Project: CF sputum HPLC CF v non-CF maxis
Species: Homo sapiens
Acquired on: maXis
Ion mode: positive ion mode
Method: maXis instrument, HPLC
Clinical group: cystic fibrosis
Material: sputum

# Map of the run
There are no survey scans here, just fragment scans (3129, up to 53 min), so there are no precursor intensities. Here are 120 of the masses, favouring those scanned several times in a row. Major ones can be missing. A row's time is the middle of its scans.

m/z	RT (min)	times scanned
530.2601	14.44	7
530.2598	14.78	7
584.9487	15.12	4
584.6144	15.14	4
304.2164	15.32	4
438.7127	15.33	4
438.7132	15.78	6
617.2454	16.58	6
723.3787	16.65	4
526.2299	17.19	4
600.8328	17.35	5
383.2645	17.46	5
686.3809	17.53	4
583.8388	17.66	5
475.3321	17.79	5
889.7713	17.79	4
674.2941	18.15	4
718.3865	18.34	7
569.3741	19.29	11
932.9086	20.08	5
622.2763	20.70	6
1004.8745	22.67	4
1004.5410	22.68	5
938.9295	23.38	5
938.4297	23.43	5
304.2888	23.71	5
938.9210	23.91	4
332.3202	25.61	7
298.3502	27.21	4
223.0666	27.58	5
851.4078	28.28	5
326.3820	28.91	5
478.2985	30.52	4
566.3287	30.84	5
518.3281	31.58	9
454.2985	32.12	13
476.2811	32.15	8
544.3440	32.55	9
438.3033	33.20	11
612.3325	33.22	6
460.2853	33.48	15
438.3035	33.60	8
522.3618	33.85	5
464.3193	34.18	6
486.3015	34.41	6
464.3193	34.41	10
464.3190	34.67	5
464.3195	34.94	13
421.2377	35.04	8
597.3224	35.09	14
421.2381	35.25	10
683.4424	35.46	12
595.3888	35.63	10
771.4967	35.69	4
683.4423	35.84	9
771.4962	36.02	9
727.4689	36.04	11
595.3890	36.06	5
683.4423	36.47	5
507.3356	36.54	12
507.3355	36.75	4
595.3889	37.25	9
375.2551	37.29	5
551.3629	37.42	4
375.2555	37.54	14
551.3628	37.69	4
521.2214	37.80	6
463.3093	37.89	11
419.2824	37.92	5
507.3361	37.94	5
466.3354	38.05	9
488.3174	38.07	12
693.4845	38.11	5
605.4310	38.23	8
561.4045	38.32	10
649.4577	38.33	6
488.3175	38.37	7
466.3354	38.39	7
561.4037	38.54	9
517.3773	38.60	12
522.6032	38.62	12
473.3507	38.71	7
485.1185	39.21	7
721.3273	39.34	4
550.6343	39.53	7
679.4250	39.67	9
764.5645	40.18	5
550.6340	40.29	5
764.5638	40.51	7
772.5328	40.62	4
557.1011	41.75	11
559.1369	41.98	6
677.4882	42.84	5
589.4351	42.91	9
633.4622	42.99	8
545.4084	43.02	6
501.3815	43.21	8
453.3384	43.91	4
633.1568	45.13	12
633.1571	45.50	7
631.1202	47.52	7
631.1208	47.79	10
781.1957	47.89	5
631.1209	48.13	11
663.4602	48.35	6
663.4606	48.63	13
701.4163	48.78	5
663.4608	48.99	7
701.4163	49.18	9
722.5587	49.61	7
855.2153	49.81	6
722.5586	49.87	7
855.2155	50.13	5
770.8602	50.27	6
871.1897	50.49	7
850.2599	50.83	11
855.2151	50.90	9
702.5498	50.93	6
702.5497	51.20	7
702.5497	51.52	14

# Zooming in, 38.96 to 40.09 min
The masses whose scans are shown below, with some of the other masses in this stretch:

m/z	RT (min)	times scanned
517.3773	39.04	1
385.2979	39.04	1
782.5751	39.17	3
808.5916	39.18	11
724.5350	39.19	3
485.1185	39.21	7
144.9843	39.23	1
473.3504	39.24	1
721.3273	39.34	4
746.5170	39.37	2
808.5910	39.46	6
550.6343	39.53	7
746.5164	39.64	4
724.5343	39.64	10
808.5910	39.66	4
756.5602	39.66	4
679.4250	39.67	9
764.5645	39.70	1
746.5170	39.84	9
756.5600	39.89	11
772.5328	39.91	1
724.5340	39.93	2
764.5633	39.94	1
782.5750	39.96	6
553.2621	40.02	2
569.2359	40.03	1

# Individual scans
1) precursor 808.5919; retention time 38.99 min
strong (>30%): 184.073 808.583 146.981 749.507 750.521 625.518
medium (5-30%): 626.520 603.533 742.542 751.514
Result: Likely formula C46H82NO8P ([M+H]+, ion C46H83NO8P+).

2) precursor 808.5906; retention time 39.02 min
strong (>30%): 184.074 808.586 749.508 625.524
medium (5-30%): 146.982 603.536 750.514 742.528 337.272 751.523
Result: Neutral losses: C3H9N to 749.508. Best ion formula, uncertain: C46H83NO8P+. Likely class: Glycerophospholipids. A better scan would help confirm this.

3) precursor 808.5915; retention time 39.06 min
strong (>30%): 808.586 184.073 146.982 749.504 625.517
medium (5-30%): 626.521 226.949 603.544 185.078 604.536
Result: Probably PC 38:5, C46H82NO8P, as [M+H]+.

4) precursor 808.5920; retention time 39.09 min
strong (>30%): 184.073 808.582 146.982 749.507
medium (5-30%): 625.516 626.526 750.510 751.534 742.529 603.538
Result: A weak lead: PC 38:5, C46H82NO8P, [M+H]+. A better scan would help confirm this.

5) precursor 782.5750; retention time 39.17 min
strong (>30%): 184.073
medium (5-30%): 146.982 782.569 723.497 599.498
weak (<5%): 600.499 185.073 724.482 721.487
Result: Best ion formula, uncertain: C42H82NNaO8P+. A better scan would help confirm this.

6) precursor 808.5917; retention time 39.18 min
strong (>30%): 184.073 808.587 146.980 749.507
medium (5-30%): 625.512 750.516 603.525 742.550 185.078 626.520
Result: Likely formula C46H82NO8P ([M+H]+, ion C46H83NO8P+).

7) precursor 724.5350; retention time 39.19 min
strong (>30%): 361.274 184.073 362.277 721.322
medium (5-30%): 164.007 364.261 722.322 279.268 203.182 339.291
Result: Likely formula C41H74NO7P ([M+H]+, ion C41H75NO7P+). Likely class: Glycerophospholipids.

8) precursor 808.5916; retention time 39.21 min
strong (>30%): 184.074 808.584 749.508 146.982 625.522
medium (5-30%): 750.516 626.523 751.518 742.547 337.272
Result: Probably PC 38:5, C46H82NO8P, as [M+H]+.

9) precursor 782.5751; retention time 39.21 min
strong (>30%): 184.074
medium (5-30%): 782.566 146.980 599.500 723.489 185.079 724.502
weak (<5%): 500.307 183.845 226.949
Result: Best ion formula, uncertain: C42H82NNaO8P+. A better scan would help confirm this.

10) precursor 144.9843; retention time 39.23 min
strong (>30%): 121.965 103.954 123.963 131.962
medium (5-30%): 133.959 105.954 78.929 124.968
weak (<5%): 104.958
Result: Reads as inorganic or metal-containing ion.

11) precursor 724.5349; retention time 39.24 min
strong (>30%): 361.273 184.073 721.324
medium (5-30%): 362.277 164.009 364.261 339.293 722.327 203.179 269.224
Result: Likely formula C41H74NO7P ([M+H]+, ion C41H75NO7P+). Likely class: Glycerophospholipids.

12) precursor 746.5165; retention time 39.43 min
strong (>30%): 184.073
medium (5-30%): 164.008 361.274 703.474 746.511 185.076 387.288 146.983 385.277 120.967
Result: Best ion formula, uncertain: C41H74NNaO7P+. This ion alone may not settle the call.

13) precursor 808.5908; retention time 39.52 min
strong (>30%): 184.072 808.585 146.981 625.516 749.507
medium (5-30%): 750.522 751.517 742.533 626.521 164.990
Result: A weak lead: PC 38:5, C46H82NO8P, [M+H]+.

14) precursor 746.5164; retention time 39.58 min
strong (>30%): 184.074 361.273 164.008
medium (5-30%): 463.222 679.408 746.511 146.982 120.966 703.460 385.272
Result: Best ion formula, uncertain: C41H74NNaO7P+. This ion alone may not settle the call.

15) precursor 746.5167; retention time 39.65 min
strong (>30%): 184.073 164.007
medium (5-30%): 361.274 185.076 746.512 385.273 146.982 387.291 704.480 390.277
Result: Best ion formula, uncertain: C41H74NNaO7P+. This ion alone may not settle the call.

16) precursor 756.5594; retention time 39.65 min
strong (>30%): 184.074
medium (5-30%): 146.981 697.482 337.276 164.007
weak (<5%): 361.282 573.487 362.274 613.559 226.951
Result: Neutral losses: C3H9N to 697.482. Probably PC 34:3, C42H78NO8P, as [M+H]+.

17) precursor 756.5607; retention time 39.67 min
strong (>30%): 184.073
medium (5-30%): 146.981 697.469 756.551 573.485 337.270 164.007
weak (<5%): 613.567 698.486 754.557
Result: A weak lead: PC 34:3, C42H78NO8P, [M+H]+. A better scan would help confirm this.

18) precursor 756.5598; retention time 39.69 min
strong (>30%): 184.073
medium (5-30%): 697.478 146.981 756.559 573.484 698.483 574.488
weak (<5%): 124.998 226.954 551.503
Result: Neutral losses: C3H9N to 697.478. A weak lead: PC 34:3, C42H78NO8P, [M+H]+. A better scan would help confirm this.

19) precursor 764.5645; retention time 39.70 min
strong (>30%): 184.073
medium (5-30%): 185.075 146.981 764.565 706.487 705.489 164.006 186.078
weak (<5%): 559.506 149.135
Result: Best ion formula, uncertain: C42H80NNaO7P+. This ion alone may not settle the call.

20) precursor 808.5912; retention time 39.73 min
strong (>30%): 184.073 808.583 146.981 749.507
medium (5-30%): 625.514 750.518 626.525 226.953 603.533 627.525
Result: A weak lead: PC 38:5, C46H82NO8P, [M+H]+. A better scan would help confirm this.

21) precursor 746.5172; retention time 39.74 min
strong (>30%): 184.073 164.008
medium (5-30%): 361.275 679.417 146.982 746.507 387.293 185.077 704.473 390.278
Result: Best ion formula, uncertain: C43H73NO7P+. A better scan would help confirm this.

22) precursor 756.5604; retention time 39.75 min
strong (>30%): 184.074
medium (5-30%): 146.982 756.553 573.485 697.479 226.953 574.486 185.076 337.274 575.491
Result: Neutral losses: C3H9N to 697.479. A weak lead: PC 34:3, C42H78NO8P, [M+H]+. A better scan would help confirm this.

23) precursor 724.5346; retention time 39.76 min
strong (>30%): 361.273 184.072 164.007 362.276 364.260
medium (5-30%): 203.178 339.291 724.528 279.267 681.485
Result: Likely formula C41H74NO7P ([M+H]+, ion C41H75NO7P+).

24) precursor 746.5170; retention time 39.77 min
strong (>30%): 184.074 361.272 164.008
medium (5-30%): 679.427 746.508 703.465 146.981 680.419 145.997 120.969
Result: Ion formula C41H74NNaO7P+; adduct and structure open. This ion alone may not settle the call.

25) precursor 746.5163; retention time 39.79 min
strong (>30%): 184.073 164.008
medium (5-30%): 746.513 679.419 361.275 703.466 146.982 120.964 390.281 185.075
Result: Best ion formula, uncertain: C41H74NNaO7P+. Likely class: Glycerophospholipids. This ion alone may not settle the call.

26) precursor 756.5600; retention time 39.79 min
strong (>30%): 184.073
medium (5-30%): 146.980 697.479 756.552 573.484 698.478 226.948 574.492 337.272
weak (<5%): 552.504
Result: Neutral losses: C3H9N to 697.479. A weak lead: PC 34:3, C42H78NO8P, [M+H]+. A better scan would help confirm this.

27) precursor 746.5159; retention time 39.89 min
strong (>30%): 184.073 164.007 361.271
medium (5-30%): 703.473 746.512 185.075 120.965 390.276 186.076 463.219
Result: Best ion formula, uncertain: C41H74NNaO7P+. Likely class: Glycerophospholipids. This ion alone may not settle the call.

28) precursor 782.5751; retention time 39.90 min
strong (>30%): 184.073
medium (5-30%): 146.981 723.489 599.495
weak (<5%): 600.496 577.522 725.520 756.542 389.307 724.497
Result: Ion formula C42H82NNaO8P+; adduct and structure open.

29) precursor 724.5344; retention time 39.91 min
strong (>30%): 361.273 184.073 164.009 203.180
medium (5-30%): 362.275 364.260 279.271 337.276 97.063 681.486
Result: Ion formula C41H75NO7P+; adduct and structure open.

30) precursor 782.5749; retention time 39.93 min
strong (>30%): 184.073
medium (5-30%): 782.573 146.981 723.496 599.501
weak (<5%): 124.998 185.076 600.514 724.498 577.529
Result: Ion formula C42H82NNaO8P+; adduct and structure open.

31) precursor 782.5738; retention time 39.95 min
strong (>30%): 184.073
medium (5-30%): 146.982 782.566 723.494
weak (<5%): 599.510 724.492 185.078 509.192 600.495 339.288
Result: Ion formula C42H82NNaO8P+; adduct and structure open. Likely class: Glycerophospholipids.

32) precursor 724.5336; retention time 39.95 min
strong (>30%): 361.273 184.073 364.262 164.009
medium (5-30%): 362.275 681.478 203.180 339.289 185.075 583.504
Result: Likely formula C41H74NO7P ([M+H]+, ion C41H75NO7P+). Likely class: Glycerophospholipids.

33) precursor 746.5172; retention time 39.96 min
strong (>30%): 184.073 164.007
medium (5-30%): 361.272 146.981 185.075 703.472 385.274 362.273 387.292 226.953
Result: Ion formula C41H74NNaO7P+; adduct and structure open. This ion alone may not settle the call.

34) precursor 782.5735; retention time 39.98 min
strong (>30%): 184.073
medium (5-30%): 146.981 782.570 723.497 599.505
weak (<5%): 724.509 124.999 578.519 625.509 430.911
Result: Ion formula C42H82NNaO8P+; adduct and structure open.

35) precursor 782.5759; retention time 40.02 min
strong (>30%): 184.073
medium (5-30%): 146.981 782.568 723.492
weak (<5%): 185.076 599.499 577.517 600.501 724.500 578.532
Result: Ion formula C42H82NNaO8P+; adduct and structure open.

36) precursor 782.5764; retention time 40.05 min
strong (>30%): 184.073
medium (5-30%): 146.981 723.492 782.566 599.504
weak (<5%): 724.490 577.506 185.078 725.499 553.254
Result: Ion formula C42H82NNaO8P+; adduct and structure open. Likely class: Glycerophospholipids.

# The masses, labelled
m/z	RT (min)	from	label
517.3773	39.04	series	likely an ethoxylated polymer, one of a series with steps of C2H4O
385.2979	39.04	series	likely an ethoxylated polymer, one of a series with steps of C2H4O
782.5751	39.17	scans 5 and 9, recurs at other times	tentatively C42H82NNaO8P+ (perhaps background, or a peak's tail)
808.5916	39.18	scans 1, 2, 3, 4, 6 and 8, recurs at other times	likely PC 38:5, C46H82NO8P [M+H]+ (perhaps background, or a peak's tail)
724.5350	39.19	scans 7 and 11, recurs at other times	probably C41H74NO7P [M+H]+ (perhaps background, or a peak's tail)
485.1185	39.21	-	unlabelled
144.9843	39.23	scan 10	probably an inorganic or metal-containing ion
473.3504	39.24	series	likely an ethoxylated polymer, one of a series with steps of C2H4O
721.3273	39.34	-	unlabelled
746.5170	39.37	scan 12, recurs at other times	tentatively C41H74NNaO7P+ (perhaps background, or a peak's tail)
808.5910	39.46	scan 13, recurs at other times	tentatively PC 38:5, C46H82NO8P [M+H]+ (perhaps background, or a peak's tail)
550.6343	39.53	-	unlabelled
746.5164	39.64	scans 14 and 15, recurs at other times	tentatively C41H74NNaO7P+ (perhaps background, or a peak's tail)
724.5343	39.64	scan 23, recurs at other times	probably C41H74NO7P [M+H]+ (perhaps background, or a peak's tail)
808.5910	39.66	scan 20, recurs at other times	tentatively PC 38:5, C46H82NO8P [M+H]+ (perhaps background, or a peak's tail)
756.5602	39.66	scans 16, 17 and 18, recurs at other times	likely PC 34:3, C42H78NO8P [M+H]+ (perhaps background, or a peak's tail)
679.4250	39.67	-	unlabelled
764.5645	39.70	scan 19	tentatively C42H80NNaO7P+
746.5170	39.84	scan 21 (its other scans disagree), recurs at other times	tentatively C43H73NO7P+ (perhaps background, or a peak's tail)
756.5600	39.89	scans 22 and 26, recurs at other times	tentatively PC 34:3, C42H78NO8P [M+H]+ (perhaps background, or a peak's tail)
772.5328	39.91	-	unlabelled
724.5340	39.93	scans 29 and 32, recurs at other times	probably C41H74NO7P [M+H]+ (perhaps background, or a peak's tail)
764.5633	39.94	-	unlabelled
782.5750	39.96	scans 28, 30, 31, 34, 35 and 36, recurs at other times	C42H82NNaO8P+ (perhaps background, or a peak's tail)
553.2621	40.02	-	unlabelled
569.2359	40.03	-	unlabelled